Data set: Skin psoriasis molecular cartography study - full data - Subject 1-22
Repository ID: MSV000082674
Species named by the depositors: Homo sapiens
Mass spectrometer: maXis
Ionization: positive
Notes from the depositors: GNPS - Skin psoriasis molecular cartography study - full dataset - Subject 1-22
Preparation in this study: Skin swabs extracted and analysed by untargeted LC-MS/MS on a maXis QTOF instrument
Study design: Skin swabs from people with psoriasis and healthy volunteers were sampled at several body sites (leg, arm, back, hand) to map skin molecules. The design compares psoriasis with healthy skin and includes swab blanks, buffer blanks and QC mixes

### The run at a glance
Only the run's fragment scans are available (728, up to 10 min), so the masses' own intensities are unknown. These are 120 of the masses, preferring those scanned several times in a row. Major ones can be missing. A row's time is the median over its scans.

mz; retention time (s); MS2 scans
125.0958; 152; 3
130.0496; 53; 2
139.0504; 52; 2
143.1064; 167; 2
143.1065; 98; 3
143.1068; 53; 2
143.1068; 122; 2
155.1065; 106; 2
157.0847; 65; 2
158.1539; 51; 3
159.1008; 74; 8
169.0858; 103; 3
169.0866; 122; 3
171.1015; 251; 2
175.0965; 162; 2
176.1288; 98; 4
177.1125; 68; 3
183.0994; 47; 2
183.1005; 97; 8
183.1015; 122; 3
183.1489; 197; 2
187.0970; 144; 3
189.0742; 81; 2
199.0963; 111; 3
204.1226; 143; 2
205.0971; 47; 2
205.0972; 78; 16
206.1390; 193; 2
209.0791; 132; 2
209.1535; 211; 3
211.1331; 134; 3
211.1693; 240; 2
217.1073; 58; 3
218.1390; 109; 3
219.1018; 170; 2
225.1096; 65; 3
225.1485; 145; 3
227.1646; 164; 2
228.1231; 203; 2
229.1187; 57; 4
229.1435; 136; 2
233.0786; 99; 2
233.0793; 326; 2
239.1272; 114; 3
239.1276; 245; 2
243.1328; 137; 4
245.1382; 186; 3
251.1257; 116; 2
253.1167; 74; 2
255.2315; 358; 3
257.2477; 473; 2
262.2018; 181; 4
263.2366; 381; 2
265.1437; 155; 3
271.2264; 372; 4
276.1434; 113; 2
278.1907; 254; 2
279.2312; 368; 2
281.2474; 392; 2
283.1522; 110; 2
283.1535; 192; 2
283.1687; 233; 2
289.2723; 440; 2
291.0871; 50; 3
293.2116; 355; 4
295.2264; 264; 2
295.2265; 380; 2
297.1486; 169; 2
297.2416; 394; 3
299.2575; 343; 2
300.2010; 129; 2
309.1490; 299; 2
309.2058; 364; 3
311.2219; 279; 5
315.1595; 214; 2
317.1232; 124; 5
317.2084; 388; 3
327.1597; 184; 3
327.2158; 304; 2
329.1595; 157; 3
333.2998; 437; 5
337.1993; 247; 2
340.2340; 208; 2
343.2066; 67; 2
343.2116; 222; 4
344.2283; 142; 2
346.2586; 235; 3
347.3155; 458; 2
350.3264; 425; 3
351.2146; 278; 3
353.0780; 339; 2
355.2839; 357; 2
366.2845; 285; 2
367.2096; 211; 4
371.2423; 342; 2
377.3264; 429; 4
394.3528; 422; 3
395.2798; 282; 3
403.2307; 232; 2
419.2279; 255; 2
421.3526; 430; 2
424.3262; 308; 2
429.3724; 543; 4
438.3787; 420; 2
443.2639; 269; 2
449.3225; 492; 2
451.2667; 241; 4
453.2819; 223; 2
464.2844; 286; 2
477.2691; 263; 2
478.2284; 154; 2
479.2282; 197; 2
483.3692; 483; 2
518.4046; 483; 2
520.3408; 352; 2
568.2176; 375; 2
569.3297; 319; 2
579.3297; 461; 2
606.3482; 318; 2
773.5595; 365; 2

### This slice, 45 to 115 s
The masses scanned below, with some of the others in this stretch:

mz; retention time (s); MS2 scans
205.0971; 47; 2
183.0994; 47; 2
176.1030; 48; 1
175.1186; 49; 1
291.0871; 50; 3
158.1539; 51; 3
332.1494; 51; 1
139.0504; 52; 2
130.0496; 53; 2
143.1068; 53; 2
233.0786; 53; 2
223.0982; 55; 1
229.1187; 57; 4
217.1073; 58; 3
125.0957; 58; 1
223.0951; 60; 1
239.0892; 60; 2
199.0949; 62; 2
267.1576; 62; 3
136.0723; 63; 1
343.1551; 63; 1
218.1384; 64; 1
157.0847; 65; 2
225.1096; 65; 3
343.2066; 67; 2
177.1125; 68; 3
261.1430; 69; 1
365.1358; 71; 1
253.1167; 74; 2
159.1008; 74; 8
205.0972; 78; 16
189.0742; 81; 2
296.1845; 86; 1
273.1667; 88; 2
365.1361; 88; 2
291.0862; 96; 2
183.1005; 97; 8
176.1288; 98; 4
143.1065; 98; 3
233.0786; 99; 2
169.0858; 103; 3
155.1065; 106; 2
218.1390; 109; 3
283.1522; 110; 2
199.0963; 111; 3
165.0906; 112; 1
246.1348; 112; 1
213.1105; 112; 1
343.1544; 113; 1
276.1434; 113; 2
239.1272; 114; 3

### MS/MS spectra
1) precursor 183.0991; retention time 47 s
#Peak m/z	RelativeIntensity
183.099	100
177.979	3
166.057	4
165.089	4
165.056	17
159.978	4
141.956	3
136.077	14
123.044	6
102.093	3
Mass differences fit H2O to 165.089. No confident formula. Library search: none.

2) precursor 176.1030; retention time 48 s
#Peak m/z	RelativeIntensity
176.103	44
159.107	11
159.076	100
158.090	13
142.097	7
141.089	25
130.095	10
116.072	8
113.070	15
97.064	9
Likely formula C6H13N3O3 ([M+H]+, ion C6H14N3O3+). Class: Carboxylic acids and derivatives.
Candidates for C6H13N3O3 [M+H]+, with the chance of each: Citrulline, NC(=O)NCCCC(N)C(=O)O 26%; [(2-aminoacetyl)-(2-aminoethyl)amino] acetate, CC(=O)ON(CCN)C(=O)CN 4%; none of these 70%
Assigned peaks: 113.070 C5H9N2O+ (CH5NO2 lost); 116.072 C5H10NO2+ (CH4N2O lost); 159.076 C6H11N2O3+ (NH3 lost); 176.103 C6H14N3O3+ (precursor)

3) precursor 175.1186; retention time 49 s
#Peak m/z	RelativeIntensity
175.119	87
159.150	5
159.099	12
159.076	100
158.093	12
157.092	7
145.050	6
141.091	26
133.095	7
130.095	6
Best ion formula, uncertain: C6H15N4O2+. This scan alone may not settle the call.

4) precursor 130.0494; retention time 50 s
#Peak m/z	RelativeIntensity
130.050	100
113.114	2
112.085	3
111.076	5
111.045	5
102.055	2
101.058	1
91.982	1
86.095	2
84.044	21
Composition C5H8NO3+; not identified further.
Assigned peaks: 84.044 C4H6NO+ (CH2O2 lost); 102.055 C4H8NO2+ (CO lost); 130.050 C5H8NO3+ (precursor)

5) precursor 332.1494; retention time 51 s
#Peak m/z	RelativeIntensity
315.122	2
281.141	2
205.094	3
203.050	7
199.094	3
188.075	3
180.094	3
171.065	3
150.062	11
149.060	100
Tentatively Diethylene glycol dibenzoate, O=C(OCCOCCOC(=O)c1ccccc1)c1ccccc1 or a related isomer (C18H18O5, [M+NH4]+).
Candidates for C18H18O5 [M+NH4]+, with the chance of each: Diethylene glycol dibenzoate, O=C(OCCOCCOC(=O)c1ccccc1)c1ccccc1 37%; none of these 63%
Assigned peaks: 149.060 C9H9O2+

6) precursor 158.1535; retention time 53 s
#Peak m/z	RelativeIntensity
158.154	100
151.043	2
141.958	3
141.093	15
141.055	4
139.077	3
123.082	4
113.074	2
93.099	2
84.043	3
No confident formula. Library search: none.

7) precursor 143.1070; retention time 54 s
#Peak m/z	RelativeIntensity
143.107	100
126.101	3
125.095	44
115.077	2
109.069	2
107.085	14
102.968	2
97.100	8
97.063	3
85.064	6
Composition C8H15O2+; not identified further. This scan alone may not settle the call.

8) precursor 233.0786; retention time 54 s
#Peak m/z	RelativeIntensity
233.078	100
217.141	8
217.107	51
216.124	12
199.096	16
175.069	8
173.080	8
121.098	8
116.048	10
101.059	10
No confident formula. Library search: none.

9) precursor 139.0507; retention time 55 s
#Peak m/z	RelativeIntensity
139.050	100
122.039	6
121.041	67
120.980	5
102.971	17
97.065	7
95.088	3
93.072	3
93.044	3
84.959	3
Likely formula C6H6N2O2 ([M+H]+, ion C6H7N2O2+).
Candidates for C6H6N2O2 [M+H]+, with the chance of each: Urocanic acid, O=C(O)C=Cc1cnc[nH]1 30%; 2-aminonicotinic acid, Nc1ncccc1C(=O)O 19%; none of these 51%
Assigned peaks: 121.041 C6H5N2O+ (H2O lost); 139.050 C6H7N2O2+ (precursor)

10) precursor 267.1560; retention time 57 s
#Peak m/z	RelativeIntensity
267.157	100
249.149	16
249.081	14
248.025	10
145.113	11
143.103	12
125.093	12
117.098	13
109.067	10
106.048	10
Best ion formula, uncertain: C13H24NaO4+. This scan alone may not settle the call.

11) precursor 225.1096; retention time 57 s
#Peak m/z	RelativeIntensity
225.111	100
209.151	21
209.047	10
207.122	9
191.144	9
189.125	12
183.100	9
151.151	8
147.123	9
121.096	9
Best ion formula, uncertain: C10H18NaO4+. This scan alone may not settle the call.

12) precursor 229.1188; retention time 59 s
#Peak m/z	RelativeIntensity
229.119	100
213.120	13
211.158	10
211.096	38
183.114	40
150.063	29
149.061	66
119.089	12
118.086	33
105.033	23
Best ion formula, uncertain: C10H17N2O4+. This scan alone may not settle the call.

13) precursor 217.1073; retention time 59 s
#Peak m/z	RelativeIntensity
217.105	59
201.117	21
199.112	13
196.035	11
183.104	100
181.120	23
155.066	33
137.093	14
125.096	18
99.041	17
No confident formula. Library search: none.

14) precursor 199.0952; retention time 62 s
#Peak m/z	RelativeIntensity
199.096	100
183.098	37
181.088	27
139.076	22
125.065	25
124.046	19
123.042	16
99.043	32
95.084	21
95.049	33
Best ion formula, uncertain: C10H15O4+. This scan alone may not settle the call.

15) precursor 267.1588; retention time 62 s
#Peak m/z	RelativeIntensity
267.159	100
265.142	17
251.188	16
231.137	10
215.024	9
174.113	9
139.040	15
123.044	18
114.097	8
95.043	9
Likely formula C15H22O4 ([M+H]+, ion C15H23O4+).

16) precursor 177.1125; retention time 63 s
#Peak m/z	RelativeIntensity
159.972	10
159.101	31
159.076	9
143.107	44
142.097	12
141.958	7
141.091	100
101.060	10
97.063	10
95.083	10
Likely formula C8H16O4 ([M+H]+, ion C8H17O4+). This scan alone may not settle the call.
Assigned peaks: 101.060 C5H9O2+ (C3H8O2 lost); 141.091 C8H13O2+ (2 H2O lost); 159.101 C8H15O3+ (H2O lost)

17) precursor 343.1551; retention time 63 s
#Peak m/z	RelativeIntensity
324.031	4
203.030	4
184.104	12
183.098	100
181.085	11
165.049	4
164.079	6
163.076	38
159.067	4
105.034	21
Best ion formula, uncertain: C20H23O5+. Much of the strong signal is not assigned to this ion.

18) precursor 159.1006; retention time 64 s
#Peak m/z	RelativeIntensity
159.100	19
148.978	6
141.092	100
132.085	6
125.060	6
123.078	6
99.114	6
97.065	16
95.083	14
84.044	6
Likely formula C8H14O3 ([M+H]+, ion C8H15O3+). This scan alone may not settle the call.
Assigned peaks: 97.065 C6H9O+ (C2H6O2 lost); 125.060 C7H9O2+; 141.092 C8H13O2+ (H2O lost); 159.100 C8H15O3+ (precursor)

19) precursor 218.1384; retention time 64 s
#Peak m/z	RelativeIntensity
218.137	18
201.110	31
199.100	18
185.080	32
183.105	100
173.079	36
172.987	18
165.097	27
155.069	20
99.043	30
Composition C10H20NO4+; not identified further.

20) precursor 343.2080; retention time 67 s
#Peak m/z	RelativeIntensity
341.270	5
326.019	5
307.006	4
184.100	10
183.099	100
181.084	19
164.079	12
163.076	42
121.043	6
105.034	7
Composition C16H32NaO6+; not identified further. This scan alone may not settle the call.
Assigned peaks: 105.034 C7H5O+; 163.076 C10H11O2+; 181.084 C8H14NaO3+; 183.099 C8H16NaO3+

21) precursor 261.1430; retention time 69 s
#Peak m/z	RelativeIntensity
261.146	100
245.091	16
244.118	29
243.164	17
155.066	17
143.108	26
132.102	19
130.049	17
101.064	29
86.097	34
Best ion formula, uncertain: C11H21N2O5+. This scan alone may not settle the call.

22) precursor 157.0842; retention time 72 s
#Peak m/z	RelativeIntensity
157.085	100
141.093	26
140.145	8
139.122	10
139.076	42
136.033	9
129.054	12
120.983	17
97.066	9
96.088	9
Best ion formula, uncertain: C6H14NaO3+. This scan alone may not settle the call.

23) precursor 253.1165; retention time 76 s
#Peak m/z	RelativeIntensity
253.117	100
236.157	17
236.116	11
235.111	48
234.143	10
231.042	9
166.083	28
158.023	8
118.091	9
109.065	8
Best ion formula, uncertain: C12H17N2O4+. This scan alone may not settle the call.

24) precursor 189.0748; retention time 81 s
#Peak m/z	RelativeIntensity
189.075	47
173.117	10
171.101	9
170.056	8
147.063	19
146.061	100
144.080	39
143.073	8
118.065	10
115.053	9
No confident formula. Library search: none.

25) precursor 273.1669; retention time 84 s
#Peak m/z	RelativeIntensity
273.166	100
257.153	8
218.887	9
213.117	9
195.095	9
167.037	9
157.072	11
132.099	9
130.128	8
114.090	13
No confident formula. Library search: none.

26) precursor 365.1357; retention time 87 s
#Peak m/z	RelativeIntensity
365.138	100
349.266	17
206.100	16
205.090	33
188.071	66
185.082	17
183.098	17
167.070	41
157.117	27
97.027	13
Best ion formula, uncertain: C20H22NaO5+. This ion alone may not settle the call.

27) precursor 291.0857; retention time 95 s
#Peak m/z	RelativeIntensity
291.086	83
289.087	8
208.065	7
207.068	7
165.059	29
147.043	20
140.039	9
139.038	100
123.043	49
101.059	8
Composition C15H15O6+; not identified further. This scan alone may not settle the call.
Candidates for C15H14O6 [M+H]+, with the chance of each: epicatechin, Oc1cc(O)c2c(c1)OC(c1ccc(O)c(O)c1)C(O)C2 23%; 2-(2,3-dihydroxyphenyl)-3,4-dihydro-2H-chromene-3,5,7-triol, Oc1cc(O)c2c(c1)OC(c1cccc(O)c1O)C(O)C2 7%; 3`,4,4`,5,7-Pentahydroxyflavan, Oc1cc(O)c2c(c1)OC(c1ccc(O)c(O)c1)CC2O 4%; none of these 66%
Assigned peaks: 101.059 C5H9O2+; 123.043 C7H7O2+; 139.038 C7H7O3+; 291.086 C15H15O6+ (precursor)

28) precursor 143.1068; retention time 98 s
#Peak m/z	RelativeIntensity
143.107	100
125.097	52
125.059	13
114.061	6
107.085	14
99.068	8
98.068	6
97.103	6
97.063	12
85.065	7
Likely formula C8H14O2 ([M+H]+, ion C8H15O2+). This scan alone may not settle the call.
Candidates for C8H14O2 [M+H]+, with the chance of each: CCCC1CCCC(=O)O1 20%; 2-hydroxy-2,5,5-trimethylcyclopentan-1-one, CC1(C)CCC(C)(O)C1=O 4%; gamma-Octanolactone, CCCCC1CCC(=O)O1 3%; 3,6-Octanedione, CCC(=O)CCC(=O)CC 3%; none of these 70%
Assigned peaks: 85.065 C5H9O+ (C3H6O lost); 107.085 C8H11+ (2 H2O lost); 125.097 C8H13O+ (H2O lost); 143.107 C8H15O2+ (precursor)

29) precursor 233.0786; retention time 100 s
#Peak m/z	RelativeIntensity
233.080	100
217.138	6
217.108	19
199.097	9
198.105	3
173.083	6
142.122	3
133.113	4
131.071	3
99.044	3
Best ion formula, uncertain: C11H14NaO4+. This ion alone may not settle the call.

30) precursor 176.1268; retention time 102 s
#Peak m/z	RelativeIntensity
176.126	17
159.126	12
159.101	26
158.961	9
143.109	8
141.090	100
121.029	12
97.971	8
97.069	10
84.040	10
Best ion formula, uncertain: C8H18NO3+.
Candidates for C8H14O3 [M+NH4]+, with the chance of each: 7-keto-n-caprylic acid, CC(=O)CCCCCC(=O)O 16%; none of these 84%
Assigned peaks: 141.090 C8H13O2+ (H2O + NH3 lost); 159.101 C8H15O3+ (NH3 lost)

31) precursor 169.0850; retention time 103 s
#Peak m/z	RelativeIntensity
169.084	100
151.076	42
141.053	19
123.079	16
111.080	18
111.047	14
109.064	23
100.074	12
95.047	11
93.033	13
Mass differences fit C2H4 to 141.053, CH2O2 to 123.079, C2H4O2 to 109.064. No confident formula. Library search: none.

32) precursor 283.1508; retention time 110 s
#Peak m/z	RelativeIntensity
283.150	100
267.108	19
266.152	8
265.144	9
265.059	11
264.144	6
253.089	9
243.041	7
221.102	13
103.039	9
By mass alone: 103.039 C4H7O3+. No confident formula. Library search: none.

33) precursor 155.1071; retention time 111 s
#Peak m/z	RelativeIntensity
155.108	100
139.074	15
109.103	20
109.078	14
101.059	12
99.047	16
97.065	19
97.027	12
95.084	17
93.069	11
Composition C9H15O2+; not identified further.

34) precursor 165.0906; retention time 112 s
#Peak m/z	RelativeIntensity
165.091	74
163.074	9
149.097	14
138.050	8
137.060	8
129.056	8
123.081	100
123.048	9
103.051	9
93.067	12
Likely formula C10H12O2 ([M+H]+, ion C10H13O2+).
Candidates for C10H12O2 [M+H]+, with the chance of each: (5-ethenylcyclohexa-1,3-dien-1-yl) acetate, C=CC1C=CC=C(OC(C)=O)C1 34%; CC(=O)c1cc(C)c(O)c(C)c1 7%; (4-ethenylcyclohexa-1,5-dien-1-yl) acetate, C=CC1C=CC(OC(C)=O)=CC1 6%; none of these 53%
Assigned peaks: 123.081 C8H11O+ (C2H2O lost); 137.060 C8H9O2+ (C2H4 lost); 165.091 C10H13O2+ (precursor)

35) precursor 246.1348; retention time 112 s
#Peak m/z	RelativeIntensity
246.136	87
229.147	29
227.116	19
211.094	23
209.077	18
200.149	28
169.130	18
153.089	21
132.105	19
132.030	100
Best ion formula, uncertain: C11H20NO5+. This scan alone may not settle the call.

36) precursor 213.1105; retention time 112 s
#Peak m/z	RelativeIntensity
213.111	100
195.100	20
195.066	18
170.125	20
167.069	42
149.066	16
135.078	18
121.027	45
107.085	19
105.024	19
Best ion formula, uncertain: C11H17O4+. This scan alone may not settle the call. Much of the strong signal is not assigned to this ion.

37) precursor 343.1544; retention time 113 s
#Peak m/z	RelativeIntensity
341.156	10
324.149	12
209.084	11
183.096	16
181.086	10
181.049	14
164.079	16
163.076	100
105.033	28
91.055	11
Likely Di(propylene glycol) dibenzoate, CC(COCC(C)OC(=O)c1ccccc1)OC(=O)c1ccccc1 or a close isomer (C20H22O5, [M+H]+).
Candidates for C20H22O5 [M+H]+, with the chance of each: Di(propylene glycol) dibenzoate, CC(COCC(C)OC(=O)c1ccccc1)OC(=O)c1ccccc1 43%; 3-(3-benzoyloxypropoxy)propyl benzoate, O=C(OCCCOCCCOC(=O)c1ccccc1)c1ccccc1 7%; 2-(2-benzoyloxypropoxy)propyl benzoate, CC(COC(=O)c1ccccc1)OCC(C)OC(=O)c1ccccc1 6%; none of these 44%
Assigned peaks: 91.055 C7H7+; 105.033 C7H5O+; 163.076 C10H11O2+; 181.049 C9H9O4+; 181.086 C10H13O3+

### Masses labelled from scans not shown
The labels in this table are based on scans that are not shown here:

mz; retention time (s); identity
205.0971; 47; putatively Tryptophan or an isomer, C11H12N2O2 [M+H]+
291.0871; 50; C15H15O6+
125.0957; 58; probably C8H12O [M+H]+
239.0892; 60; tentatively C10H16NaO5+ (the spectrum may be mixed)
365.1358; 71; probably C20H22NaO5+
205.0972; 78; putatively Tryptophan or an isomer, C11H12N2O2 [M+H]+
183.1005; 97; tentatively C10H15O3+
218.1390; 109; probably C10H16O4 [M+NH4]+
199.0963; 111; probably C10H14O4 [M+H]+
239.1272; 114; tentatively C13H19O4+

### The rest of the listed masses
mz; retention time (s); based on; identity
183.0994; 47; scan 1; unassigned
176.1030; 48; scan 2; probably C6H13N3O3 [M+H]+
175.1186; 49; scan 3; tentatively C6H15N4O2+
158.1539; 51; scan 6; unassigned
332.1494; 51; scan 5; tentatively Diethylene glycol dibenzoate or an isomer, C18H18O5 [M+NH4]+, usually a lab contaminant
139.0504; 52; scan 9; probably C6H6N2O2 [M+H]+
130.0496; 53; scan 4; C5H8NO3+
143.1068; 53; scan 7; probably C8H15O2+
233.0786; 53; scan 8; unassigned
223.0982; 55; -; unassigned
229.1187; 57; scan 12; tentatively C10H17N2O4+
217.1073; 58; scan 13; unassigned
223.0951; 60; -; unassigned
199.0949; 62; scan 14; tentatively C10H15O4+
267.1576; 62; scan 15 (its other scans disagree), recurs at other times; probably C15H22O4 [M+H]+ (perhaps background, or a peak's tail)
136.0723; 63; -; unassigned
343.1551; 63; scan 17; tentatively C20H23O5+ (the spectrum may be mixed)
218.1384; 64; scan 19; probably C10H20NO4+
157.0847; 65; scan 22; tentatively C6H14NaO3+
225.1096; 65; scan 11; tentatively C10H18NaO4+
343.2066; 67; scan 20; probably C16H32NaO6+
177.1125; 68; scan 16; probably C8H16O4 [M+H]+
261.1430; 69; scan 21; tentatively C11H21N2O5+
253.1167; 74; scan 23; tentatively C12H17N2O4+
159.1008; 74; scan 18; probably C8H14O3 [M+H]+
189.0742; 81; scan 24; unassigned
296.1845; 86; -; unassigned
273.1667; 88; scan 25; unassigned
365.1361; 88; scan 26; tentatively C20H22NaO5+
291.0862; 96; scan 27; probably C15H15O6+
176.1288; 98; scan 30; tentatively C8H18NO3+
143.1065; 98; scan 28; probably C8H14O2 [M+H]+
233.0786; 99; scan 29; tentatively C11H14NaO4+
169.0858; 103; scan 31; unassigned
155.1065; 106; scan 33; probably C9H15O2+
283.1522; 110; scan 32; unassigned
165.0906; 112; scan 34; probably C10H12O2 [M+H]+
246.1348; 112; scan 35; tentatively C11H20NO5+
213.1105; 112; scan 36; tentatively C11H17O4+ (the spectrum may be mixed)
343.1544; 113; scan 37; likely Di(propylene glycol) dibenzoate or an isomer, C20H22O5 [M+H]+, usually a lab contaminant
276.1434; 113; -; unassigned